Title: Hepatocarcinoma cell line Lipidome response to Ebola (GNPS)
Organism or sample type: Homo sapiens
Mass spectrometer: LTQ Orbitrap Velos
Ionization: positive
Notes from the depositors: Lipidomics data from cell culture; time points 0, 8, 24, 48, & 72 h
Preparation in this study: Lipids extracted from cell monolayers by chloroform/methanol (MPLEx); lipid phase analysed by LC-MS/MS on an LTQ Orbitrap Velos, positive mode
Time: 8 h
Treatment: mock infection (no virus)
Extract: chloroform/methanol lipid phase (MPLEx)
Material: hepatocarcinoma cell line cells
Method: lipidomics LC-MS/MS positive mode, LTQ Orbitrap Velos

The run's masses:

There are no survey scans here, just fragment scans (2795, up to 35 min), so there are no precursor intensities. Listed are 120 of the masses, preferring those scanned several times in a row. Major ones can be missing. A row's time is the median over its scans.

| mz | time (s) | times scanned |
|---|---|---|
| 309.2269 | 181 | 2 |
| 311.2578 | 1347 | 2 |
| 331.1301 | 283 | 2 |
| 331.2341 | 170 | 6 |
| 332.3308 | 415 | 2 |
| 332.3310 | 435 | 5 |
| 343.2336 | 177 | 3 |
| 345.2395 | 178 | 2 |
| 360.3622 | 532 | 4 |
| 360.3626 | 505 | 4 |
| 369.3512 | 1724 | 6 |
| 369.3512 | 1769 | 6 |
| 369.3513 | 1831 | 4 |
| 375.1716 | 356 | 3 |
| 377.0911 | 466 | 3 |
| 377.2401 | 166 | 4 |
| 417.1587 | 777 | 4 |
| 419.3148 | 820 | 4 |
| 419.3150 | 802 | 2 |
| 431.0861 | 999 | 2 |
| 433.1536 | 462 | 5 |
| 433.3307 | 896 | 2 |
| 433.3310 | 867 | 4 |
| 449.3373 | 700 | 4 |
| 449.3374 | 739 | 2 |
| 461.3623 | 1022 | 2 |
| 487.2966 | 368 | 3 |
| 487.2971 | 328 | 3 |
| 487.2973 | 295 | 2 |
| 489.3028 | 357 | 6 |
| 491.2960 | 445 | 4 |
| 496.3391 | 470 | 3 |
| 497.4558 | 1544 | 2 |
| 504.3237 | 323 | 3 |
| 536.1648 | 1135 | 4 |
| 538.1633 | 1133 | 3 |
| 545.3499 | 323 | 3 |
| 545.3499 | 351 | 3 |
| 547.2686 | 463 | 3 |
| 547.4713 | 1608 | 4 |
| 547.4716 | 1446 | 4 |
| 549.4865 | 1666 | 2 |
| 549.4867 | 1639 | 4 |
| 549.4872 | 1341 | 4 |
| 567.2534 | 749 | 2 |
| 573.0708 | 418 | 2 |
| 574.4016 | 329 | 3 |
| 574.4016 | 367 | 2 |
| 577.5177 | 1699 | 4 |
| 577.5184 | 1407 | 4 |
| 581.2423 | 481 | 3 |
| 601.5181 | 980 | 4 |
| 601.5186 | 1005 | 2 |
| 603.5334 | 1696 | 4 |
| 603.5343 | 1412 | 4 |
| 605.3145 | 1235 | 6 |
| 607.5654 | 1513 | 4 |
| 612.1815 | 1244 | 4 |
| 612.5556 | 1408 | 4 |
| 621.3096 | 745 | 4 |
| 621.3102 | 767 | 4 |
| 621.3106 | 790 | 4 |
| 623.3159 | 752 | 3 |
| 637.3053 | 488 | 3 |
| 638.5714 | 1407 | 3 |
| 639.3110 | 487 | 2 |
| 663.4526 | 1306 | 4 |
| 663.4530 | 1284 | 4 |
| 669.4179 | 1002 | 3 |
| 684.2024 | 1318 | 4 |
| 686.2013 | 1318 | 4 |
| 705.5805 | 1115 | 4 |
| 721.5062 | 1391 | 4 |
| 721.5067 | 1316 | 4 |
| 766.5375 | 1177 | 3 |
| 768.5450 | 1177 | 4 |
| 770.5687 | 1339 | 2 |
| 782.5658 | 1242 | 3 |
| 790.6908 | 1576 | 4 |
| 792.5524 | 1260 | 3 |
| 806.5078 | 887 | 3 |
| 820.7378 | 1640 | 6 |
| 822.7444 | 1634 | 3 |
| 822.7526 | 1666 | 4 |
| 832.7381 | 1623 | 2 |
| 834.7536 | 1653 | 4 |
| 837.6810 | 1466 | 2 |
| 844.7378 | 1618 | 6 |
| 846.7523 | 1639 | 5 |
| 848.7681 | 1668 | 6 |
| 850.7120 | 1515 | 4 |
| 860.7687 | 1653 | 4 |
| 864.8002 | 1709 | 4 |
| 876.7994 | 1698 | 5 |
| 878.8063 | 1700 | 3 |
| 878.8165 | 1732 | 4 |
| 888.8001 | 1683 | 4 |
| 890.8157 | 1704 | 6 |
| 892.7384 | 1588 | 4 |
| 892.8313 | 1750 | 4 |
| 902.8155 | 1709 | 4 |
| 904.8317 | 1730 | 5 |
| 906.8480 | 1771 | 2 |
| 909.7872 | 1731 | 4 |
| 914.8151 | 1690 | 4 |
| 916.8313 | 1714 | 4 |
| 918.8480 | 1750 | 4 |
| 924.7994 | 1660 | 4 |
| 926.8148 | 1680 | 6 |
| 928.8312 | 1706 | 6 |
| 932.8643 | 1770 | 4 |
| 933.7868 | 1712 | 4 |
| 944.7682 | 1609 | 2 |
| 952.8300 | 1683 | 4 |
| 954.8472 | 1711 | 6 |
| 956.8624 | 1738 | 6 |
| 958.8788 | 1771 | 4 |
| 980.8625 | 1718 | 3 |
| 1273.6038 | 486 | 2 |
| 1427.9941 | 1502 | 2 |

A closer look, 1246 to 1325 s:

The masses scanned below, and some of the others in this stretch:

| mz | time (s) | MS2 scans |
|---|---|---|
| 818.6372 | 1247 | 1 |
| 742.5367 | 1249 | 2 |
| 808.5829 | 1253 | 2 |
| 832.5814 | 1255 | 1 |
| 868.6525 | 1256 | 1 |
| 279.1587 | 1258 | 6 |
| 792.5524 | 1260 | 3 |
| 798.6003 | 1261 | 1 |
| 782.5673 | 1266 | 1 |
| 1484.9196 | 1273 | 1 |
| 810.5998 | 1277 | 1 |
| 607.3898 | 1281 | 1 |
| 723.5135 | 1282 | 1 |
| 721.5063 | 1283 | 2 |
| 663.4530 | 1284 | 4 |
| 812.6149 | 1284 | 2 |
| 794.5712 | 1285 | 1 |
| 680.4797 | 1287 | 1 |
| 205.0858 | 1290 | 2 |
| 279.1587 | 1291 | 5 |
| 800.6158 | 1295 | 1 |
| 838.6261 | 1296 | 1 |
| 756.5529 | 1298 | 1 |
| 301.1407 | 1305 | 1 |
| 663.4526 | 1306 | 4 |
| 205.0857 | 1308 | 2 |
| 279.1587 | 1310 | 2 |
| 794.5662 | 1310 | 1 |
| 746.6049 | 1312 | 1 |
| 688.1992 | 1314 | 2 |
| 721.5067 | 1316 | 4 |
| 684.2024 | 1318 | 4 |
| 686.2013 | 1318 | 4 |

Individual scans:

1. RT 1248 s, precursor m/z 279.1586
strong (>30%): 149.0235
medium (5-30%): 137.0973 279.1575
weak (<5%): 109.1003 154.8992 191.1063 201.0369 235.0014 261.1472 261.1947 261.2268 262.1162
Ion C16H23O4+, likely [M+H]+ of C16H22O4; structure open. (p = 0.84). Class: Benzene and substituted derivatives. A better scan would help confirm this.
Candidates for C16H22O4 [M+H]+, with the chance of each: Dibutyl phthalate, CCCCOC(=O)c1ccccc1C(=O)OCCCC 0.12; Diisobutyl phthalate, CC(C)COC(=O)c1ccccc1C(=O)OCC(C)C 0.06; Octyl hydrogen phthalate, CCCCCCCCOC(=O)c1ccccc1C(=O)O 0.06; not listed 0.76
Peaks: 279.1575 C16H23O4+ precursor; 149.0235 C8H5O3+ (C8H18O lost)

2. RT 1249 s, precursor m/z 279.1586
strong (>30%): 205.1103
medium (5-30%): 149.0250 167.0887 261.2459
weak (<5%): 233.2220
Composition C16H23O4+; not identified further. A better scan would help confirm this. Some main peaks are unassigned, so the spectrum may be mixed.

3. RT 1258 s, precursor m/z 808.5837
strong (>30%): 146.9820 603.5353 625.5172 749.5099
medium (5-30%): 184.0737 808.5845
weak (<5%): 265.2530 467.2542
Tentative composition C44H84NNaO8P+. (p = 0.64). Class: Glycerophospholipids.
Peaks: 808.5845 C44H84NNaO8P+ precursor; 749.5099 C41H75NaO8P+ (C3H9N lost); 603.5353 C39H71O4+; 467.2542 C23H41NaO6P+; 146.9820 C2H5NaO4P+

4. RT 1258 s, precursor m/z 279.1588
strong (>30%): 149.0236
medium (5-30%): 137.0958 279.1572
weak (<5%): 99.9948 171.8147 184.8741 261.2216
Tentatively Dibutyl phthalate, CCCCOC(=O)c1ccccc1C(=O)OCCCC or a related isomer (C16H22O4, [M+H]+). (p = 0.51). Class: Benzene and substituted derivatives.
Peaks: 279.1572 C16H23O4+ precursor; 149.0236 C8H5O3+ (C8H18O lost); 137.0958 C9H13O+ (C7H10O3 lost)

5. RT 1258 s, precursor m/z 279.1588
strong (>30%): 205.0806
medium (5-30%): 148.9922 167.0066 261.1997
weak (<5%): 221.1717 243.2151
Composition C16H23O4+; not identified further. A better scan would help confirm this. Some main peaks are unassigned, so the spectrum may be mixed.

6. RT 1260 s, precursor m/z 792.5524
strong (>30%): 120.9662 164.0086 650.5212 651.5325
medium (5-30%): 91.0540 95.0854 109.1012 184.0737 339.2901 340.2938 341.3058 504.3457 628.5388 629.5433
Composition C45H79NO8P+; not identified further.

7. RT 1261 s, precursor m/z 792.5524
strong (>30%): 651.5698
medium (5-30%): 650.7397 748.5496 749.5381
Tentative composition C45H79NO8P+. (p = 0.61).
Peaks: 651.5698 C44H75O3+ (CH4NO5P lost)

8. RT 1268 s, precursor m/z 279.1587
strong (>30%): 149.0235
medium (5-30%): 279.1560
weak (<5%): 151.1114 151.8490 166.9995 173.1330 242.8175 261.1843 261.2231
Tentatively Dibutyl phthalate, CCCCOC(=O)c1ccccc1C(=O)OCCCC or a related isomer (C16H22O4, [M+H]+). (p = 0.51). Class: Benzene and substituted derivatives.
Peaks: 149.0235 C8H5O3+ (C8H18O lost)

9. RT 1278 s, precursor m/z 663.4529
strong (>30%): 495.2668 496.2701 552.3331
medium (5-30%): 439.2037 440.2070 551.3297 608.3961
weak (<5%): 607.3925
[M+H]+ of C42H63O4P, probably Tris(2,4-di-tert-butylphenyl)phosphate, CC(C)(C)c1ccc(OP(=O)(Oc2ccc(C(C)(C)C)cc2C(C)(C)C)Oc2ccc(C(C)(C)C)cc2C(C)(C)C)c(C(C)(C)C)c1.

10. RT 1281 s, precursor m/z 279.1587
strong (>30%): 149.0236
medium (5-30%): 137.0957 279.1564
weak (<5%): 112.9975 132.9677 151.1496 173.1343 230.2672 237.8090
Tentatively Dibutyl phthalate, CCCCOC(=O)c1ccccc1C(=O)OCCCC or a related isomer (C16H22O4, [M+H]+). (p = 0.51). Class: Benzene and substituted derivatives.
Peaks: 279.1564 C16H23O4+ precursor; 149.0236 C8H5O3+ (C8H18O lost); 137.0957 C9H13O+ (C7H10O3 lost)

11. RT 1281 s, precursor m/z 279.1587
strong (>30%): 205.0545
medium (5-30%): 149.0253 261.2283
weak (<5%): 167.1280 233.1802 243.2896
Composition C16H23O4+; not identified further. A better scan would help confirm this. Some main peaks are unassigned, so the spectrum may be mixed.

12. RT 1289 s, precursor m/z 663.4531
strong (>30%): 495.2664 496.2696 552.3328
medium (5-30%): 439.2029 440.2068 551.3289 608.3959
[M+H]+ of C42H63O4P, probably Tris(2,4-di-tert-butylphenyl)phosphate, CC(C)(C)c1ccc(OP(=O)(Oc2ccc(C(C)(C)C)cc2C(C)(C)C)Oc2ccc(C(C)(C)C)cc2C(C)(C)C)c(C(C)(C)C)c1.

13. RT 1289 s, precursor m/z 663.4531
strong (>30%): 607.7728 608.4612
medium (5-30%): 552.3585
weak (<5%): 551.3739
Composition C42H64O4P+; not identified further. A better scan would help confirm this. Some main peaks are unassigned, so the spectrum may be mixed.

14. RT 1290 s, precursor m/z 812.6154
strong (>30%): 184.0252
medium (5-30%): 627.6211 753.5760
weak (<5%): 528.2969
Ion C46H87NO8P+, likely [M+H]+ of C46H86NO8P; structure open. A better scan would help confirm this. (p = 0.92).
Peaks: 184.0252 C7H6NO5+

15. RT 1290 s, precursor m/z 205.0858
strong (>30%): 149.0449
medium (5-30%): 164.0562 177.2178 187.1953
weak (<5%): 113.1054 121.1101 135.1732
Tentative composition C12H13O3+. A better scan would help confirm this. Some main peaks are unassigned, so the spectrum may be mixed.

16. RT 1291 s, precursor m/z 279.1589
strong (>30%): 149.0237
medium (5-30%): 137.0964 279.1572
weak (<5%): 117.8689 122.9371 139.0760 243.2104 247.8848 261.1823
Tentatively Dibutyl phthalate, CCCCOC(=O)c1ccccc1C(=O)OCCCC or a related isomer (C16H22O4, [M+H]+). (p = 0.51). Class: Benzene and substituted derivatives.
Peaks: 279.1572 C16H23O4+ precursor; 149.0237 C8H5O3+ (C8H18O lost); 137.0964 C9H13O+ (C7H10O3 lost)

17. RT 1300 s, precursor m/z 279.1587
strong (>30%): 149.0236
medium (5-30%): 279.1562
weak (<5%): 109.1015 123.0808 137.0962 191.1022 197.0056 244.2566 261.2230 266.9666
Tentatively Dibutyl phthalate, CCCCOC(=O)c1ccccc1C(=O)OCCCC or a related isomer (C16H22O4, [M+H]+). (p = 0.51). Class: Benzene and substituted derivatives.
Peaks: 279.1562 C16H23O4+ precursor; 149.0236 C8H5O3+ (C8H18O lost); 137.0962 C9H13O+ (C7H10O3 lost)

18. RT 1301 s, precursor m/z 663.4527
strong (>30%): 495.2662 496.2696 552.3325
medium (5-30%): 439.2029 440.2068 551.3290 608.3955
[M+H]+ of C42H63O4P, probably Tris(2,4-di-tert-butylphenyl)phosphate, CC(C)(C)c1ccc(OP(=O)(Oc2ccc(C(C)(C)C)cc2C(C)(C)C)Oc2ccc(C(C)(C)C)cc2C(C)(C)C)c(C(C)(C)C)c1.

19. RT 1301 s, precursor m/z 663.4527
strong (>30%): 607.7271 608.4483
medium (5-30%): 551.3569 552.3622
Composition C42H64O4P+; not identified further. A better scan would help confirm this. Some main peaks are unassigned, so the spectrum may be mixed.

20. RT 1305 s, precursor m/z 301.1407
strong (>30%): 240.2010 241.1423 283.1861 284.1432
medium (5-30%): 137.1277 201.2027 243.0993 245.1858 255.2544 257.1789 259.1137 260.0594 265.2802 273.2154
Tentative composition C16H22NaO4+. This ion alone may not settle the call. Some main peaks are unassigned, so the spectrum may be mixed.

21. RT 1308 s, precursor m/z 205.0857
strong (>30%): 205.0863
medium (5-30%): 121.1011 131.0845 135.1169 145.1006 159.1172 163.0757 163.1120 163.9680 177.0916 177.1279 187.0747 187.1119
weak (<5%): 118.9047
Tentative composition C12H13O3+. A better scan would help confirm this.

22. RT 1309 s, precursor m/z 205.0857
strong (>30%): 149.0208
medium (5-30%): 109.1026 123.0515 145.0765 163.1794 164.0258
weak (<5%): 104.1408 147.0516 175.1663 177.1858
Tentative composition C12H13O3+. A better scan would help confirm this. Some main peaks are unassigned, so the spectrum may be mixed.

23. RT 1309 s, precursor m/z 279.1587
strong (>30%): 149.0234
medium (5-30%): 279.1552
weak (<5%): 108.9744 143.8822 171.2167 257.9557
Ion C16H23O4+, likely [M+H]+ of C16H22O4; structure open. (p = 0.77).
Candidates for C16H22O4 [M+H]+, with the chance of each: Diisobutyl phthalate, CC(C)COC(=O)c1ccccc1C(=O)OCC(C)C 0.27; Dibutyl phthalate, CCCCOC(=O)c1ccccc1C(=O)OCCCC 0.09; Octyl hydrogen phthalate, CCCCCCCCOC(=O)c1ccccc1C(=O)O 0.08; not listed 0.56
Peaks: 149.0234 C8H5O3+ (C8H18O lost)

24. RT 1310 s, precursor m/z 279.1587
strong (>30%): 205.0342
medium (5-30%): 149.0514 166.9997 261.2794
Composition C16H23O4+; not identified further. A better scan would help confirm this. Some main peaks are unassigned, so the spectrum may be mixed.

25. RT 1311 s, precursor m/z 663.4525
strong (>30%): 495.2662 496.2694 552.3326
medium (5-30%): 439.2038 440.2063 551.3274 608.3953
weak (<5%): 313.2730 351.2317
[M+H]+ of C42H63O4P, probably Tris(2,4-di-tert-butylphenyl)phosphate, CC(C)(C)c1ccc(OP(=O)(Oc2ccc(C(C)(C)C)cc2C(C)(C)C)Oc2ccc(C(C)(C)C)cc2C(C)(C)C)c(C(C)(C)C)c1.

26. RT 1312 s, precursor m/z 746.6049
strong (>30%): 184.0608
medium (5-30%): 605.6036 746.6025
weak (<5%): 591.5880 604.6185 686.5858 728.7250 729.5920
Tentative composition C42H85NO7P+. (p = 0.70).
Peaks: 746.6025 C42H85NO7P+ precursor; 184.0608 C8H10NO4+

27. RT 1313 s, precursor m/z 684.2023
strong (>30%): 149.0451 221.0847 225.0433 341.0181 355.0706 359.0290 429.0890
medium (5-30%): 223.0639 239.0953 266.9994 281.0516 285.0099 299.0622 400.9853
Low-mass fragments fit 149.0451 C5H9O5+. Formula: undetermined. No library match.

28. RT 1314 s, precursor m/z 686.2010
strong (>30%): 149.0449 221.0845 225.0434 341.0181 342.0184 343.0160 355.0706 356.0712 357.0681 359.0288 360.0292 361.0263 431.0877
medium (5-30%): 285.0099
Low-mass fragments fit 149.0449 C5H9O5+. Formula: undetermined. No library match.

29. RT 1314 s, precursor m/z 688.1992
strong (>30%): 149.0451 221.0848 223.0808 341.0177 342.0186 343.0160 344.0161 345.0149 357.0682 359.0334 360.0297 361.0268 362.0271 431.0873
Formula: undetermined. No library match.

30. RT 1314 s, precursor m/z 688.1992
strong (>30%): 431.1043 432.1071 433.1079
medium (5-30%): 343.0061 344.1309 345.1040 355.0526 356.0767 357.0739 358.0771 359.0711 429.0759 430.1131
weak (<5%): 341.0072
Candidate ion formulas, none certain: C29H39NO16P+ 0.26. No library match.

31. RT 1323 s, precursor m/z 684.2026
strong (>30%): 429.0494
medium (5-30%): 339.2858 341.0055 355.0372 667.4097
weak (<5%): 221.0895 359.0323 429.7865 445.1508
Likely siloxane background ion. A better scan would help confirm this. (p = 0.93)

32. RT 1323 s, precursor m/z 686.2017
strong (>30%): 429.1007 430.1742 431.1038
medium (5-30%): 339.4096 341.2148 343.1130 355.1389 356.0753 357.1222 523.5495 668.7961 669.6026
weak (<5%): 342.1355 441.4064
Likely siloxane background ion. A better scan would help confirm this. (p = 0.93)

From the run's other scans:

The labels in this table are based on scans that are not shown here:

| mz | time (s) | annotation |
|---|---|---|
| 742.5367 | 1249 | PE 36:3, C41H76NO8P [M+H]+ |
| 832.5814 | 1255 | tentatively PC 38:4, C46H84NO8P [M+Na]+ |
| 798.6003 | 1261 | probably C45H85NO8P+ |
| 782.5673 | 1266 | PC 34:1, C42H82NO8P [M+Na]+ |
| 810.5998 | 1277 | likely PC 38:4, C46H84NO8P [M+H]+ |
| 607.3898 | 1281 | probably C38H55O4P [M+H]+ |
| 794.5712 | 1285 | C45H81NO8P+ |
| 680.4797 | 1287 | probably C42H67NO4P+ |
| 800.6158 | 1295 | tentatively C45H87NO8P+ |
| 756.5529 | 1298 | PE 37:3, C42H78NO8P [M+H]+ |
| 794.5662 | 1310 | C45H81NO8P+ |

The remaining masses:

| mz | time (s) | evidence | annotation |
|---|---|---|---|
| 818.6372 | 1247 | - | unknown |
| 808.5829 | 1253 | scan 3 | tentatively C44H84NNaO8P+ |
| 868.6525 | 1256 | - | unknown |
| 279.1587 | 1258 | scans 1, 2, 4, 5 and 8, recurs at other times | tentatively Dibutyl phthalate or an isomer, C16H22O4 [M+H]+, usually a lab contaminant (perhaps background, or a peak's tail) |
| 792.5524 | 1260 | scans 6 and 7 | probably C45H79NO8P+ |
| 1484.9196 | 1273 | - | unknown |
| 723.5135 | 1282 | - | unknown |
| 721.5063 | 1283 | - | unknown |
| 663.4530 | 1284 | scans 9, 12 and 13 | likely Tris(2,4-di-tert-butylphenyl)phosphate, C42H63O4P [M+H]+, usually a lab contaminant |
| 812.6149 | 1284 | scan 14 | probably C46H86NO8P [M+H]+ |
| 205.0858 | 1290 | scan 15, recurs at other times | tentatively C12H13O3+ (the spectrum may be mixed) (perhaps background, or a peak's tail) |
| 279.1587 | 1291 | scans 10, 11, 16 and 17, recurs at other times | tentatively Dibutyl phthalate or an isomer, C16H22O4 [M+H]+, usually a lab contaminant (perhaps background, or a peak's tail) |
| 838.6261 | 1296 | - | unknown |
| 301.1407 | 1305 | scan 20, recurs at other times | tentatively C16H22NaO4+ (the spectrum may be mixed) (perhaps background, or a peak's tail) |
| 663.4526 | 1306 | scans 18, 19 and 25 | likely Tris(2,4-di-tert-butylphenyl)phosphate, C42H63O4P [M+H]+, usually a lab contaminant |
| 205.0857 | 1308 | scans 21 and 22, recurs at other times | tentatively C12H13O3+ (perhaps background, or a peak's tail) |
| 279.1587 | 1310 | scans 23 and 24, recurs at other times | probably C16H22O4 [M+H]+ (perhaps background, or a peak's tail) |
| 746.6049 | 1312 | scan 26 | tentatively C42H85NO7P+ |
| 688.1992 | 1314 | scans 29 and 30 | unknown |
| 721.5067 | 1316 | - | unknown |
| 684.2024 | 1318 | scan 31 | probably a siloxane background ion |
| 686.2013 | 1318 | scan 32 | probably a siloxane background ion |